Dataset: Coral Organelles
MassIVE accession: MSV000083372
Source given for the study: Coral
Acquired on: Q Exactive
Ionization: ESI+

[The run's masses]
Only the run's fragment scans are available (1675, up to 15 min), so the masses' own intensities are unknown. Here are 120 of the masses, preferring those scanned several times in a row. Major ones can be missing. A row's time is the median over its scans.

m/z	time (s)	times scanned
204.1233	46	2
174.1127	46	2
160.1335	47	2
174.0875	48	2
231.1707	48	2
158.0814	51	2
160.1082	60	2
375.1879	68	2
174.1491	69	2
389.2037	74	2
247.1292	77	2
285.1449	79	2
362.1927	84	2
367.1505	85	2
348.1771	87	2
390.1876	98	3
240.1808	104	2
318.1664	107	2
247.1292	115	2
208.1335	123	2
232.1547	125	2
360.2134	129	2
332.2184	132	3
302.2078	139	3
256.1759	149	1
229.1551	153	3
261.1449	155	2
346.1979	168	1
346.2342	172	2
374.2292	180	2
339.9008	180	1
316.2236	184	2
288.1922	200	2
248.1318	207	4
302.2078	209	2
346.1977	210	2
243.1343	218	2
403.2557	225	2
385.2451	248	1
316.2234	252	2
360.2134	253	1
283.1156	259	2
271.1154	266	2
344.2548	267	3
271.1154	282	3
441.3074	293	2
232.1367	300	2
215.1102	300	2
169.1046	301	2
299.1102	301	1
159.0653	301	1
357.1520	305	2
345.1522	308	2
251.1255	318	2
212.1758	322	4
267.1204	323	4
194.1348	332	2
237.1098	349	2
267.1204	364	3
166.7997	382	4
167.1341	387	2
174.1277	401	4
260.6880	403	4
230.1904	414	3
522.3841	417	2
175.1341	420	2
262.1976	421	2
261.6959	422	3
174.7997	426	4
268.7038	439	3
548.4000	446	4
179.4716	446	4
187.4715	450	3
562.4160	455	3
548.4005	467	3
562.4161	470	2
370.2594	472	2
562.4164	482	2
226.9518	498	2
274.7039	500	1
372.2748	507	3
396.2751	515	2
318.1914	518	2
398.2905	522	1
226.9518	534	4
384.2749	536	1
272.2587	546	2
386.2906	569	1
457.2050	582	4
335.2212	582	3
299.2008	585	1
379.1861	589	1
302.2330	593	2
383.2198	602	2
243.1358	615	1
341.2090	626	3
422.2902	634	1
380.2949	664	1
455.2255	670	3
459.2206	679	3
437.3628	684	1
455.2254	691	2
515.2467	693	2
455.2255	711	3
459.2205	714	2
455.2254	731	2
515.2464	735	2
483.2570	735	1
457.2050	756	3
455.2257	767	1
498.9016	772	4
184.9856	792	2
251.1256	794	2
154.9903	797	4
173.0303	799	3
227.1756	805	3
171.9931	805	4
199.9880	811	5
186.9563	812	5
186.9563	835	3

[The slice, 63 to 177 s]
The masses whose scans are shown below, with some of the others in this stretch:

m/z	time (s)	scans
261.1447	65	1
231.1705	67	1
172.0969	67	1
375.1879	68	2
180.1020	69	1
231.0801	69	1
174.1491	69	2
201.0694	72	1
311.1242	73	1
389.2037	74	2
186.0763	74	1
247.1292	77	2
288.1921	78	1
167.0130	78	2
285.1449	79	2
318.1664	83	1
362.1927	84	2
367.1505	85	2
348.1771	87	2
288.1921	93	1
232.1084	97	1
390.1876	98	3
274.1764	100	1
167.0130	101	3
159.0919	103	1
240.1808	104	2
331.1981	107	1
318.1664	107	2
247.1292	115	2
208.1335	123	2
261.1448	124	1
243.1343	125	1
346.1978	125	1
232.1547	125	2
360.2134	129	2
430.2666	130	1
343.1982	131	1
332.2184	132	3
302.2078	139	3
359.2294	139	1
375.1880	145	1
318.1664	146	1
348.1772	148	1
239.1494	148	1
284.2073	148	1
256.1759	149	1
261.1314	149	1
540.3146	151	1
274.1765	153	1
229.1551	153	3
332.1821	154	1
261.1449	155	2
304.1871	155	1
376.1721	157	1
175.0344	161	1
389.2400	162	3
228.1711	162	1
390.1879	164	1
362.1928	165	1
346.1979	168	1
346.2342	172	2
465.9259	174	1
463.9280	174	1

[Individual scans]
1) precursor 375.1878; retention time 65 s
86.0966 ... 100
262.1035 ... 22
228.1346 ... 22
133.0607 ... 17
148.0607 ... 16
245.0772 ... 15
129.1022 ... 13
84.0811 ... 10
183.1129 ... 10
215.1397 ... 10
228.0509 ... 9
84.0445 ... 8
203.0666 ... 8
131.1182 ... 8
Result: C15H27N4O7+; most likely C15H26N4O7 as [M+H]+. No structure assigned. Confidence 0.96. Likely class: Polypeptides.
Peak assignments:
84.0445 C4H6NO+
84.0811 C5H10N+
86.0966 C5H12N+
129.1022 C6H13N2O+
131.1182 C6H15N2O+
133.0607 C4H9N2O3+
148.0607 C5H10NO4+
183.1129 C9H15N2O2+ loss of C6H12N2O5
203.0666 C7H11N2O5+ loss of C8H16N2O2
215.1397 C10H19N2O3+ loss of C5H8N2O4
228.0509 C9H10NO6+ loss of C6H17N3O
228.1346 C10H18N3O3+ loss of C5H9NO4
245.0772 C9H13N2O6+ loss of C6H14N2O
262.1035 C9H16N3O6+ loss of C6H11NO
Structure candidates for C15H26N4O7 [M+H]+, most likely first:
Leu-Asn-Glu, CC(C)CC(N)C(=O)NC(CC(N)=O)C(=O)NC(CCC(=O)O)C(=O)O, p=0.27
Ile-Asn-Glu, CCC(C)C(N)C(=O)NC(CC(N)=O)C(=O)NC(CCC(=O)O)C(=O)O, p=0.06
none of these, p=0.67

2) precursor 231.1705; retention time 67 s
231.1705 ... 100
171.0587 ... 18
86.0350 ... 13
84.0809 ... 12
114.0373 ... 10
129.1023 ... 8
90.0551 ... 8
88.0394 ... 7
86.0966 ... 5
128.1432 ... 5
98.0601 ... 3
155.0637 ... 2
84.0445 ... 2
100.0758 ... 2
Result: Tentative composition C11H23N2O3+. The call may need more than this one scan. Confidence 0.70.
Peak assignments:
84.0445 C4H6NO+ loss of C7H17NO2
84.0809 C5H10N+ loss of C6H13NO3
86.0966 C5H12N+ loss of C6H11NO3
88.0394 C3H6NO2+ loss of C8H17NO
90.0551 C3H8NO2+ loss of C8H15NO
98.0601 C5H8NO+ loss of C6H15NO2
100.0758 C5H10NO+ loss of C6H13NO2
128.1432 C8H18N+ loss of C3H5NO3
129.1023 C6H13N2O+ loss of C5H10O2
231.1705 C11H23N2O3+ (precursor)

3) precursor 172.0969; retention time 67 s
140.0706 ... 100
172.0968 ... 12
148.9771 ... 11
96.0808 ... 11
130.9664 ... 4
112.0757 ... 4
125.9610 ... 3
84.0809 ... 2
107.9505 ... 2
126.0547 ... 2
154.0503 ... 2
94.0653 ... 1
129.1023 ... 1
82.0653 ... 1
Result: C8H14NO3+; most likely C8H13NO3 as [M+H]+. No structure assigned. Confidence 0.75.
Peak assignments:
96.0808 C6H10N+ loss of C2H4O3
140.0706 C7H10NO2+ loss of CH4O
172.0968 C8H14NO3+ (precursor)

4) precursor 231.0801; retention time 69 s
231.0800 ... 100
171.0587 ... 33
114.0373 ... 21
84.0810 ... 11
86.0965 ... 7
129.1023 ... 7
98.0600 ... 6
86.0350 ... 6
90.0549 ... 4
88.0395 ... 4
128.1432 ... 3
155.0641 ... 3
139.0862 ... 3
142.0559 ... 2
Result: Losses from the precursor: C2H4O2 to 171.0587. Candidate ion formulas, none certain: C9H15N2O3S+ 0.76. If right, neutral C9H14N2O3S, [M+H]+. Assuming C9H15N2O3S+: fragment formulas: 171.0587 C7H11N2OS+, 155.0641 C7H11N2S+, 139.0862 C7H11N2O+, 129.1023 C6H13N2O+, 114.0373 C5H8NS+, 98.0600 C5H8NO+, 90.0549 C3H8NO2+, 88.0395 C3H6NO2+, 86.0965 C5H12N+, 84.0810 C5H10N+.

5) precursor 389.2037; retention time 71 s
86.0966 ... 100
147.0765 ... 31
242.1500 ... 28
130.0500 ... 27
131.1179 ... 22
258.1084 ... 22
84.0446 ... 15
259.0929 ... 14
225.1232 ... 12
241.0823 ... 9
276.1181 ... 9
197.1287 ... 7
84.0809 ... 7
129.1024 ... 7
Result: Tentatively Leu-Glu-Gln, CC(C)CC(N)C(=O)NC(CCC(=O)O)C(=O)NC(CCC(N)=O)C(=O)O or a related isomer (C16H28N4O7, [M+H]+). Confidence 0.51.
Peak assignments:
84.0446 C4H6NO+
84.0809 C5H10N+
86.0966 C5H12N+
129.1024 C6H13N2O+
130.0500 C5H8NO3+
131.1179 C6H15N2O+
147.0765 C5H11N2O3+
197.1287 C10H17N2O2+ loss of C6H12N2O5
225.1232 C11H17N2O3+ loss of C5H12N2O4
241.0823 C10H13N2O5+ loss of C6H16N2O2
242.1500 C11H20N3O3+ loss of C5H9NO4
258.1084 C10H16N3O5+ loss of C6H13NO2
259.0929 C10H15N2O6+ loss of C6H14N2O

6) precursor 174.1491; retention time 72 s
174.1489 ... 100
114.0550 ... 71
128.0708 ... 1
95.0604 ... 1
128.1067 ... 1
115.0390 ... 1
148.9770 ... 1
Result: Tentative composition C9H20NO2+.

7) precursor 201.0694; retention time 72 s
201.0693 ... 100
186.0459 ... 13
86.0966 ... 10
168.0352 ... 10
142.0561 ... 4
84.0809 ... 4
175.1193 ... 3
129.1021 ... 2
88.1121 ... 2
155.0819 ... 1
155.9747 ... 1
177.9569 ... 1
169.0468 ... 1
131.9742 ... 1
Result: C8H13N2O2S+; most likely C8H12N2O2S as [M+H]+. No structure assigned. Confidence 0.83.
Peak assignments:
84.0809 C5H10N+ loss of C3H3NO2S
86.0966 C5H12N+ loss of C3HNO2S
129.1021 C6H13N2O+ loss of C2OS
155.0819 C7H11N2O2+ loss of CH2S
168.0352 C7H8N2OS+•
186.0459 C7H10N2O2S+•
201.0693 C8H13N2O2S+ (precursor)

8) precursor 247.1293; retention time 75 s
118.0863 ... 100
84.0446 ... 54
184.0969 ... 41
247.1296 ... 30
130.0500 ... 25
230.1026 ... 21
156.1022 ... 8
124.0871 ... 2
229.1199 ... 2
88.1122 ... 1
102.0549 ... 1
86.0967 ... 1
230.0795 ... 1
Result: [M+H]+ of C10H18N2O5, probably gamma-glutamylvaline, CC(C)C(NC(=O)CCC(N)C(=O)O)C(=O)O. Confidence 0.72. Likely class: Carboxylic acids and derivatives.
Peak assignments:
84.0446 C4H6NO+ loss of C6H13NO4
118.0863 C5H12NO2+ (piece *NC(C(=O)O)C(C)C)
130.0500 C5H8NO3+ (piece *C(=O)CCC(N)C(=O)O)
156.1022 C8H14NO2+ loss of C2H5NO3
184.0969 C9H14NO3+ loss of CH5NO2
230.1026 C10H16NO5+ loss of NH3
247.1296 C10H19N2O5+ (precursor)
Structure candidates for C10H18N2O5 [M+H]+, most likely first:
gamma-glutamylvaline, CC(C)C(NC(=O)CCC(N)C(=O)O)C(=O)O, p=0.72
2-amino-5-[[(1S)-1-carboxybutyl]amino]-5-oxopentanoic acid, CCCC(NC(=O)CCC(N)C(=O)O)C(=O)O, p=0.08
none of these, p=0.20

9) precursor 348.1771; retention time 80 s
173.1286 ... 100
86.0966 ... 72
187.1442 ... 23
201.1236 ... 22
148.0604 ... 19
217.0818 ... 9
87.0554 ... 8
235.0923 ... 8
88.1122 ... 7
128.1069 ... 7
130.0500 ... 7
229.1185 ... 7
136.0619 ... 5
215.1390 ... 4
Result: C14H26N3O7+; most likely C14H25N3O7 as [M+H]+. No structure assigned. Confidence 0.99. Likely class: Polypeptides.
Peak assignments:
86.0966 C5H12N+
87.0554 C3H7N2O+
88.1122 C5H14N+
128.1069 C7H14NO+
130.0500 C5H8NO3+
148.0604 C5H10NO4+
173.1286 C8H17N2O2+ loss of C6H9NO5
187.1442 C9H19N2O2+ loss of C5H7NO5
201.1236 C9H17N2O3+ loss of C5H9NO4
217.0818 C8H13N2O5+ loss of C6H13NO2
229.1185 C10H17N2O4+ loss of C4H9NO3
235.0923 C8H15N2O6+ loss of C6H11NO
Structure candidates for C14H25N3O7 [M+H]+, most likely first:
Leu-Ser-Glu, CC(C)CC(N)C(=O)NC(CO)C(=O)NC(CCC(=O)O)C(=O)O, p=0.17
none of these, p=0.83

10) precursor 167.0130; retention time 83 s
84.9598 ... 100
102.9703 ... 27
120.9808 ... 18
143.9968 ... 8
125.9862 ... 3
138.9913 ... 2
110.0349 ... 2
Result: Likely inorganic or metal-containing ion. Confidence 0.80.

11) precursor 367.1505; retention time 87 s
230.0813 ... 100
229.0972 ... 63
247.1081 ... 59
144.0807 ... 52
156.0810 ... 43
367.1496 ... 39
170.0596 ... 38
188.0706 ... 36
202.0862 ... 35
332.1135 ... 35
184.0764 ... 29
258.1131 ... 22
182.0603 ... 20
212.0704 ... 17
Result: Likely 1-beta-D-Glucopyranosyl-L-tryptophan, NC(Cc1cn(C2OC(CO)C(O)C(O)C2O)c2ccccc12)C(=O)O or a close isomer (C17H22N2O7, [M+H]+). Confidence 0.75.
Peak assignments:
144.0807 C10H10N+
156.0810 C11H10N+
170.0596 C11H8NO+ loss of C6H15NO6
182.0603 C12H8NO+
184.0764 C12H10NO+ loss of C5H13NO6
188.0706 C11H10NO2+ loss of C6H13NO5
202.0862 C12H12NO2+ loss of C5H11NO5
229.0972 C13H13N2O2+ loss of C4H10O5
230.0813 C13H12NO3+ loss of C4H11NO4
247.1081 C13H15N2O3+ loss of C4H8O4
258.1131 C15H16NO3+ loss of C2H7NO4
332.1135 C17H18NO6+ loss of H2O + NH3
367.1496 C17H23N2O7+ (precursor)

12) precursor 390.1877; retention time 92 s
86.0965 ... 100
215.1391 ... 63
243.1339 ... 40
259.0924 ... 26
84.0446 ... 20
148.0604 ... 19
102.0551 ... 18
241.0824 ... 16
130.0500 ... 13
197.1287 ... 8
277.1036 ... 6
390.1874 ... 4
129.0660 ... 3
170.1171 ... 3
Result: Tentatively Leu-Glu-Glu, CC(C)CC(N)C(=O)NC(CCC(=O)O)C(=O)NC(CCC(=O)O)C(=O)O or a related isomer (C16H27N3O8, [M+H]+). Confidence 0.52. Likely class: Polypeptides.
Peak assignments:
84.0446 C4H6NO+
86.0965 C5H12N+
102.0551 C4H8NO2+
130.0500 C5H8NO3+
148.0604 C5H10NO4+
197.1287 C10H17N2O2+ loss of C6H11NO6
215.1391 C10H19N2O3+ loss of C6H9NO5
241.0824 C10H13N2O5+ loss of C6H15NO3
243.1339 C11H19N2O4+ loss of C5H9NO4
259.0924 C10H15N2O6+ loss of C6H13NO2
277.1036 C10H17N2O7+ loss of C6H11NO
390.1874 C16H28N3O8+ (precursor)
Structure candidates for C16H27N3O8 [M+H]+, most likely first:
Leu-Glu-Glu, CC(C)CC(N)C(=O)NC(CCC(=O)O)C(=O)NC(CCC(=O)O)C(=O)O, p=0.40
Ile-Glu-Glu, CCC(C)C(N)C(=O)NC(CCC(=O)O)C(=O)NC(CCC(=O)O)C(=O)O, p=0.06
none of these, p=0.54

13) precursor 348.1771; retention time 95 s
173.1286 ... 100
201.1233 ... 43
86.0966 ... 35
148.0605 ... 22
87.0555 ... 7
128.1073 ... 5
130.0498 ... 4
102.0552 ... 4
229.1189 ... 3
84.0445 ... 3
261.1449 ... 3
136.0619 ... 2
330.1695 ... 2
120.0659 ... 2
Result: C14H26N3O7+; most likely C14H25N3O7 as [M+H]+. No structure assigned. Confidence 0.99. Likely class: Polypeptides.
Peak assignments:
86.0966 C5H12N+
87.0555 C3H7N2O+
128.1073 C7H14NO+
130.0498 C5H8NO3+
148.0605 C5H10NO4+
173.1286 C8H17N2O2+ loss of C6H9NO5
201.1233 C9H17N2O3+ loss of C5H9NO4
Structure candidates for C14H25N3O7 [M+H]+, most likely first:
Leu-Ser-Glu, CC(C)CC(N)C(=O)NC(CO)C(=O)NC(CCC(=O)O)C(=O)O, p=0.17
none of these, p=0.83

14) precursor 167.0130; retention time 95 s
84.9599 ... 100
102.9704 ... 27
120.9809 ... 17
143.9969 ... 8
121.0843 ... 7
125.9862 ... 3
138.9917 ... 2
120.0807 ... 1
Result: Likely inorganic or metal-containing ion. Confidence 0.80.

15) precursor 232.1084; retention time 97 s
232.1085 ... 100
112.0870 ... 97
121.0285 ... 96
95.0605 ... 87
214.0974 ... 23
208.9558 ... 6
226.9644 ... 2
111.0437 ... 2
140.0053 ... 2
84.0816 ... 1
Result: [M+H]+ of C12H13N3O2; best candidate, uncertain: 4-hydroxy-N-[2-(1H-imidazol-5-yl)ethyl]benzamide, O=C(NCCc1cnc[nH]1)c1ccc(O)cc1. Confidence 0.57. Likely class: Benzene and substituted derivatives.
Peak assignments:
95.0605 C5H7N2+ loss of C7H7NO2
112.0870 C5H10N3+ loss of C7H4O2
121.0285 C7H5O2+ loss of C5H9N3
214.0974 C12H12N3O+ loss of H2O
232.1085 C12H14N3O2+ (precursor)
Structure candidates for C12H13N3O2 [M+H]+, most likely first:
4-hydroxy-N-[2-(1H-imidazol-5-yl)ethyl]benzamide, O=C(NCCc1cnc[nH]1)c1ccc(O)cc1, p=0.57
none of these, p=0.43

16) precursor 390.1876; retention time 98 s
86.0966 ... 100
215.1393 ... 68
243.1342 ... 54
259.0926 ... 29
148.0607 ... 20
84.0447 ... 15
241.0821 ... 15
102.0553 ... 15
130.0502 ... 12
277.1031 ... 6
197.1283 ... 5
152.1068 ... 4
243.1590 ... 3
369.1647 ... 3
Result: Tentatively Leu-Glu-Glu, CC(C)CC(N)C(=O)NC(CCC(=O)O)C(=O)NC(CCC(=O)O)C(=O)O or a related isomer (C16H27N3O8, [M+H]+). Confidence 0.52. Likely class: Polypeptides.
Peak assignments:
84.0447 C4H6NO+
86.0966 C5H12N+
102.0553 C4H8NO2+
130.0502 C5H8NO3+
148.0607 C5H10NO4+
197.1283 C10H17N2O2+ loss of C6H11NO6
215.1393 C10H19N2O3+ loss of C6H9NO5
241.0821 C10H13N2O5+ loss of C6H15NO3
243.1342 C11H19N2O4+ loss of C5H9NO4
259.0926 C10H15N2O6+ loss of C6H13NO2
277.1031 C10H17N2O7+ loss of C6H11NO
Structure candidates for C16H27N3O8 [M+H]+, most likely first:
Leu-Glu-Glu, CC(C)CC(N)C(=O)NC(CCC(=O)O)C(=O)NC(CCC(=O)O)C(=O)O, p=0.40
Ile-Glu-Glu, CCC(C)C(N)C(=O)NC(CCC(=O)O)C(=O)NC(CCC(=O)O)C(=O)O, p=0.06
none of these, p=0.54

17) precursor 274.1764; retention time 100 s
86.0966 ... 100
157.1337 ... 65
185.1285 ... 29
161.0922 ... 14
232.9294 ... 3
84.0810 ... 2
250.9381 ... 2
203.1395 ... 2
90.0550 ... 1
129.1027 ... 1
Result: C12H24N3O4+; most likely C12H23N3O4 as [M+H]+. No structure assigned. Confidence 0.99. Likely class: Polypeptides.
Peak assignments:
86.0966 C5H12N+ loss of C7H12N2O4
157.1337 C8H17N2O+ loss of C4H7NO3
161.0922 C6H13N2O3+ loss of C6H11NO
185.1285 C9H17N2O2+ loss of C3H7NO2
Structure candidates for C12H23N3O4 [M+H]+, most likely first:
Ile-Ala-Ala, CCC(C)C(N)C(=O)NC(C)C(=O)NC(C)C(=O)O, p=0.13
Leu-Ala-Ala, CC(C)CC(N)C(=O)NC(C)C(=O)NC(C)C(=O)O, p=0.07
Ala-Ile-Ala, CCC(C)C(NC(=O)C(C)N)C(=O)NC(C)C(=O)O, p=0.05
Ala-Leu-Ala, CC(C)CC(NC(=O)C(C)N)C(=O)NC(C)C(=O)O, p=0.03
none of these, p=0.72

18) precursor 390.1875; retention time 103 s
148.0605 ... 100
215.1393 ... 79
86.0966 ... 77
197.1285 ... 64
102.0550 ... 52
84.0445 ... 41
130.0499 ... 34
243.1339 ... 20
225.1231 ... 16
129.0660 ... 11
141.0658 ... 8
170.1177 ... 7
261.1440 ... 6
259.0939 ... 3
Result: Tentatively Glu-Leu-Glu, CC(C)CC(NC(=O)C(N)CCC(=O)O)C(=O)NC(CCC(=O)O)C(=O)O or a related isomer (C16H27N3O8, [M+H]+). Confidence 0.63. Likely class: Polypeptides.
Peak assignments:
84.0445 C4H6NO+
86.0966 C5H12N+
102.0550 C4H8NO2+
129.0660 C5H9N2O2+
130.0499 C5H8NO3+
141.0658 C6H9N2O2+
148.0605 C5H10NO4+
170.1177 C9H16NO2+
197.1285 C10H17N2O2+ loss of C6H11NO6
215.1393 C10H19N2O3+ loss of C6H9NO5
225.1231 C11H17N2O3+ loss of C5H11NO5
243.1339 C11H19N2O4+ loss of C5H9NO4
261.1440 C11H21N2O5+ loss of C5H7NO3

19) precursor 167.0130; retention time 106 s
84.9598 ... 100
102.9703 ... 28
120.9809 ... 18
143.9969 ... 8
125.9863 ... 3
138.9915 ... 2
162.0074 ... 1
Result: Likely inorganic or metal-containing ion. Confidence 0.80.

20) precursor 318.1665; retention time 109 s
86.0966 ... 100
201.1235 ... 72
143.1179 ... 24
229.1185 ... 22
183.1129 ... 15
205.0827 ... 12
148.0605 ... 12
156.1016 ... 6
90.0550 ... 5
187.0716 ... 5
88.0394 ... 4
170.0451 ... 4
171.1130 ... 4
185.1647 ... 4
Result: Tentatively Ile-Asp-Ala, CCC(C)C(N)C(=O)NC(CC(=O)O)C(=O)NC(C)C(=O)O or a related isomer (C13H23N3O6, [M+H]+). Confidence 0.52. Likely class: Polypeptides.
Peak assignments:
86.0966 C5H12N+
88.0394 C3H6NO2+
90.0550 C3H8NO2+
143.1179 C7H15N2O+ loss of C6H9NO5
148.0605 C5H10NO4+ loss of C8H14N2O2
156.1016 C8H14NO2+ loss of C5H10N2O4
170.0451 C7H8NO4+ loss of C6H16N2O2
171.1130 C8H15N2O2+ loss of C5H9NO4
183.1129 C9H15N2O2+ loss of C4H9NO4
187.0716 C7H11N2O4+ loss of C6H13NO2
201.1235 C9H17N2O3+ loss of C4H7NO3
205.0827 C7H13N2O5+ loss of C6H11NO
229.1185 C10H17N2O4+ loss of C3H7NO2
Structure candidates for C13H23N3O6 [M+H]+, most likely first:
Ile-Asp-Ala, CCC(C)C(N)C(=O)NC(CC(=O)O)C(=O)NC(C)C(=O)O, p=0.43
Leu-Asp-Ala, CC(C)CC(N)C(=O)NC(CC(=O)O)C(=O)NC(C)C(=O)O, p=0.09
none of these, p=0.48

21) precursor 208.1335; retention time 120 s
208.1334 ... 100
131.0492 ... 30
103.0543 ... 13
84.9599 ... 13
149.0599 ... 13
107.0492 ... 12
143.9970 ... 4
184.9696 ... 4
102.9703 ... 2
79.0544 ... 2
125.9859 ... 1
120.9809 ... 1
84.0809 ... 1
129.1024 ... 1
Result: [M]+ of C12H18NO2, probably Phenylalanine betaine, C[N+](C)(C)C(Cc1ccccc1)C(=O)[O-]. Confidence 0.81.
Peak assignments:
79.0544 C6H7+ (piece *c1ccccc1)
103.0543 C8H7+ loss of C4H11NO2
107.0492 C7H7O+ loss of C5H11NO
131.0492 C9H7O+
149.0599 C9H9O2+ loss of C3H9N
208.1334 C12H18NO2+ (precursor)
Structure candidates for C12H17NO2 [M]+, most likely first:
Phenylalanine betaine, C[N+](C)(C)C(Cc1ccccc1)C(=O)[O-], p=0.81
none of these, p=0.19

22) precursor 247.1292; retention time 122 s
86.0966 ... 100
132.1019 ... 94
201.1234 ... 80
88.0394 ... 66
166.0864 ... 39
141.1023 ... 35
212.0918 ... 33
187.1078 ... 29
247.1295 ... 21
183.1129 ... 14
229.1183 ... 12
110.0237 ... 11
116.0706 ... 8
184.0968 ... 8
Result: C10H19N2O5+; most likely C10H18N2O5 as [M+H]+. No structure assigned. Confidence 0.98. Likely class: Carboxylic acids and derivatives.
Peak assignments:
86.0966 C5H12N+ loss of C5H7NO5
88.0394 C3H6NO2+ loss of C7H13NO3
110.0237 C5H4NO2+
116.0706 C5H10NO2+ loss of C5H9NO3
132.1019 C6H14NO2+ loss of C4H5NO3
141.1023 C7H13N2O+ loss of C3H6O4
166.0864 C9H12NO2+
183.1129 C9H15N2O2+ loss of CH2O2 + H2O
184.0968 C9H14NO3+ loss of CH5NO2
187.1078 C8H15N2O3+ loss of C2H4O2
201.1234 C9H17N2O3+ loss of CH2O2
212.0918 C10H14NO4+ loss of H2O + NH3
229.1183 C10H17N2O4+ loss of H2O
247.1295 C10H19N2O5+ (precursor)

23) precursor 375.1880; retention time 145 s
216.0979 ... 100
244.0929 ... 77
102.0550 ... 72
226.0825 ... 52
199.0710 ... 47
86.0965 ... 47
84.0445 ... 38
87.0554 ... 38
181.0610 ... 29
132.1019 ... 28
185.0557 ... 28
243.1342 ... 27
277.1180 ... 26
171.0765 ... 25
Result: Tentatively Asn-Glu-Ile, CCC(C)C(NC(=O)C(CCC(=O)O)NC(=O)C(N)CC(N)=O)C(=O)O or a related isomer (C15H26N4O7, [M+H]+). Confidence 0.50.
Peak assignments:
84.0445 C4H6NO+
86.0965 C5H12N+
87.0554 C3H7N2O+
102.0550 C4H8NO2+
132.1019 C6H14NO2+
171.0765 C7H11N2O3+
181.0610 C8H9N2O3+ loss of C7H18N2O4
185.0557 C7H9N2O4+ loss of C8H18N2O3
199.0710 C8H11N2O4+ loss of C7H16N2O3
216.0979 C8H14N3O4+ loss of C7H13NO3
226.0825 C9H12N3O4+ loss of C6H15NO3
243.1342 C11H19N2O4+ loss of C4H8N2O3
244.0929 C9H14N3O5+ loss of C6H13NO2
277.1180 C14H17N2O4+
Structure candidates for C15H26N4O7 [M+H]+, most likely first:
Asn-Glu-Ile, CCC(C)C(NC(=O)C(CCC(=O)O)NC(=O)C(N)CC(N)=O)C(=O)O, p=0.07
Asn-Glu-Leu, CC(C)CC(NC(=O)C(CCC(=O)O)NC(=O)C(N)CC(N)=O)C(=O)O, p=0.06
none of these, p=0.87

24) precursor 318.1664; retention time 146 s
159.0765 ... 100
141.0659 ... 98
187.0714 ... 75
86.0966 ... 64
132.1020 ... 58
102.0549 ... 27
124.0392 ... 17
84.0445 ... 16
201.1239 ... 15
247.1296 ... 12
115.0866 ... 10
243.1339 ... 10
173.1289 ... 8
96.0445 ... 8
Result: Tentatively Gly-Glu-Leu, CC(C)CC(NC(=O)C(CCC(=O)O)NC(=O)CN)C(=O)O or a related isomer (C13H23N3O6, [M+H]+). Confidence 0.51. Likely class: Carboxylic acids and derivatives.
Peak assignments:
84.0445 C4H6NO+
86.0966 C5H12N+
96.0445 C5H6NO+
102.0549 C4H8NO2+
115.0866 C5H11N2O+
124.0392 C6H6NO2+ loss of C7H18N2O4
132.1020 C6H14NO2+ loss of C7H10N2O4
141.0659 C6H9N2O2+ loss of C7H15NO4
159.0765 C6H11N2O3+ loss of C7H13NO3
173.1289 C8H17N2O2+ loss of C5H7NO4
187.0714 C7H11N2O4+ loss of C6H13NO2
201.1239 C9H17N2O3+ loss of C4H7NO3
243.1339 C11H19N2O4+ loss of C2H5NO2
247.1296 C10H19N2O5+ loss of C3H5NO
Structure candidates for C13H23N3O6 [M+H]+, most likely first:
Gly-Glu-Leu, CC(C)CC(NC(=O)C(CCC(=O)O)NC(=O)CN)C(=O)O, p=0.33
Gly-Glu-Ile, CCC(C)C(NC(=O)C(CCC(=O)O)NC(=O)CN)C(=O)O, p=0.09
none of these, p=0.58

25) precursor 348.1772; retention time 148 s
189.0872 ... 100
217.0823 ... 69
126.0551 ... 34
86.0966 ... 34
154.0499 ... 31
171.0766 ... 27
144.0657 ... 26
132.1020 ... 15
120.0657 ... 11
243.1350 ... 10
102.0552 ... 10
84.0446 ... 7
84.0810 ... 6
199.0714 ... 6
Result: C14H26N3O7+; most likely C14H25N3O7 as [M+H]+. No structure assigned. Confidence 0.98. Likely class: Carboxylic acids and derivatives.
Peak assignments:
84.0446 C4H6NO+
84.0810 C5H10N+
86.0966 C5H12N+
102.0552 C4H8NO2+
120.0657 C4H10NO3+
126.0551 C6H8NO2+
132.1020 C6H14NO2+
144.0657 C6H10NO3+
154.0499 C7H8NO3+ loss of C7H18N2O4
171.0766 C7H11N2O3+ loss of C7H15NO4
189.0872 C7H13N2O4+ loss of C7H13NO3
199.0714 C8H11N2O4+ loss of C6H15NO3
217.0823 C8H13N2O5+ loss of C6H13NO2
243.1350 C11H19N2O4+ loss of C3H7NO3
Structure candidates for C14H25N3O7 [M+H]+, most likely first:
Ser-Glu-Leu, CC(C)CC(NC(=O)C(CCC(=O)O)NC(=O)C(N)CO)C(=O)O, p=0.24
Ser-Glu-Ile, CCC(C)C(NC(=O)C(CCC(=O)O)NC(=O)C(N)CO)C(=O)O, p=0.07
none of these, p=0.69

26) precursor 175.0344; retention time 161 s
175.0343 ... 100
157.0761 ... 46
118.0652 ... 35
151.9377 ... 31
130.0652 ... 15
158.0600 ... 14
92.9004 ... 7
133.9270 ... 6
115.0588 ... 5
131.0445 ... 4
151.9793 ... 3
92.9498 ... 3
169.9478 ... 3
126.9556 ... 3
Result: Unassigned.

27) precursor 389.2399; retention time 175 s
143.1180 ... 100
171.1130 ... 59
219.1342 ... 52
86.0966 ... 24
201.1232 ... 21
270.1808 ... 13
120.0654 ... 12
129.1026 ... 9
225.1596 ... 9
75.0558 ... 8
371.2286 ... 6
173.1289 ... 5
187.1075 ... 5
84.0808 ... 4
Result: C17H33N4O6+; most likely C17H32N4O6 as [M+H]+. No structure assigned. Confidence 0.99.
Peak assignments:
75.0558 C2H7N2O+
84.0808 C5H10N+
86.0966 C5H12N+
120.0654 C4H10NO3+
129.1026 C6H13N2O+
143.1180 C7H15N2O+
171.1130 C8H15N2O2+
173.1289 C8H17N2O2+
187.1075 C8H15N2O3+
201.1232 C9H17N2O3+ loss of C8H16N2O3
219.1342 C9H19N2O4+ loss of C8H14N2O2
225.1596 C12H21N2O2+ loss of C5H12N2O4
270.1808 C13H24N3O3+ loss of C4H9NO3
371.2286 C17H31N4O5+ loss of H2O

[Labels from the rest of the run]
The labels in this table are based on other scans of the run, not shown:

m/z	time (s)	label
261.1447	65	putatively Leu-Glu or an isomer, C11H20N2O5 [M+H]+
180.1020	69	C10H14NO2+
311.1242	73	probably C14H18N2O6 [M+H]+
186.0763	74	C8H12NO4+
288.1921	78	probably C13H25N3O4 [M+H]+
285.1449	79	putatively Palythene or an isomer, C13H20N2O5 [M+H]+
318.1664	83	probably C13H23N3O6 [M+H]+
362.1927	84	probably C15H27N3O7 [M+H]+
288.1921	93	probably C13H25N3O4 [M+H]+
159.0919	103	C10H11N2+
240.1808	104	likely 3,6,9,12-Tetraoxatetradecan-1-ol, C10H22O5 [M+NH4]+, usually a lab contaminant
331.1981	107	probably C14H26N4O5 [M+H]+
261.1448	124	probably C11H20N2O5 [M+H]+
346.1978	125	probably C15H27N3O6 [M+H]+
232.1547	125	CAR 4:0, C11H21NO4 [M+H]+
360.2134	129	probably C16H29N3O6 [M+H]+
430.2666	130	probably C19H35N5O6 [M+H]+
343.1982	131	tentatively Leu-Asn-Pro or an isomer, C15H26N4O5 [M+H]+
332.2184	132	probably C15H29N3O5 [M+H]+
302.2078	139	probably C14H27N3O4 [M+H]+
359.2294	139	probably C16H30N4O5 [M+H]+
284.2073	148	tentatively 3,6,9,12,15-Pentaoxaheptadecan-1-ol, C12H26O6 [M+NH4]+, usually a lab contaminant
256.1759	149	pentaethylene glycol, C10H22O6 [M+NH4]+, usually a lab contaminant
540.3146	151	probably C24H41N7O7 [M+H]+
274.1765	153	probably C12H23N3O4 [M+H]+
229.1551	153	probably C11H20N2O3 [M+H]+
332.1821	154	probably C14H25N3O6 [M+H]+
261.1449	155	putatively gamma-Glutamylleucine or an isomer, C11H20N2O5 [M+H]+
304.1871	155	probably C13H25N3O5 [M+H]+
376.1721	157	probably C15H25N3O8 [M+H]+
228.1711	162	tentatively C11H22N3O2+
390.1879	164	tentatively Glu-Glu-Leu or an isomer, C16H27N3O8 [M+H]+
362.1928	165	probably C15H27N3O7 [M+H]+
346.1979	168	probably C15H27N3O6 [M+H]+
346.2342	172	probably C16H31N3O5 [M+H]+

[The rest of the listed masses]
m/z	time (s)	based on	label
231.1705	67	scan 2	tentatively C11H23N2O3+
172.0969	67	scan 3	probably C8H13NO3 [M+H]+
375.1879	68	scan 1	probably C15H26N4O7 [M+H]+
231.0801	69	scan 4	unknown
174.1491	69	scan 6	tentatively C9H20NO2+
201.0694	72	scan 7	probably C8H12N2O2S [M+H]+
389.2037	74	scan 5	tentatively Leu-Glu-Gln or an isomer, C16H28N4O7 [M+H]+
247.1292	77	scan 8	likely gamma-glutamylvaline, C10H18N2O5 [M+H]+
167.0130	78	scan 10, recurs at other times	probably an inorganic or metal-containing ion (perhaps background, or a peak's tail)
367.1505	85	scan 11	likely 1-beta-D-Glucopyranosyl-L-tryptophan or an isomer, C17H22N2O7 [M+H]+
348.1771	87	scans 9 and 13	probably C14H25N3O7 [M+H]+
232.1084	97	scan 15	tentatively 4-hydroxy-N-[2-(1H-imidazol-5-yl)ethyl]benzamide, C12H13N3O2 [M+H]+
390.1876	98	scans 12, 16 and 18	tentatively Leu-Glu-Glu or an isomer, C16H27N3O8 [M+H]+
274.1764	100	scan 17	probably C12H23N3O4 [M+H]+
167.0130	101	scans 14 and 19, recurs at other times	probably an inorganic or metal-containing ion (perhaps background, or a peak's tail)
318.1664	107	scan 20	tentatively Ile-Asp-Ala or an isomer, C13H23N3O6 [M+H]+
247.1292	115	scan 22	probably C10H18N2O5 [M+H]+
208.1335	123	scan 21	likely Phenylalanine betaine, C12H18NO2 [M]+
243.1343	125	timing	probably [M+H-H2O]+ of the molecule that gives 261.1448 (C11H20N2O5)
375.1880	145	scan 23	tentatively Asn-Glu-Ile or an isomer, C15H26N4O7 [M+H]+
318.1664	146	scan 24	tentatively Gly-Glu-Leu or an isomer, C13H23N3O6 [M+H]+
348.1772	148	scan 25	probably C14H25N3O7 [M+H]+
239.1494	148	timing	probably [M+H]+ of the molecule that gives 256.1759 (pentaethylene glycol), usually a lab contaminant
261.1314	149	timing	probably [M+Na]+ of the molecule that gives 256.1759 (pentaethylene glycol), usually a lab contaminant
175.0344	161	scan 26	unknown
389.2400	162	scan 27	probably C17H32N4O6 [M+H]+
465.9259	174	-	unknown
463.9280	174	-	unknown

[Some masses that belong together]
- At 124 s, 2 masses probably come from one molecule, C11H20N2O5: 261.1448 [M+H]+ and 243.1343 [M+H-H2O]+.
- At 149 s, 3 masses probably come from one molecule, pentaethylene glycol (C10H22O6), usually a lab contaminant: 256.1759 [M+NH4]+, 239.1494 [M+H]+ and 261.1314 [M+Na]+.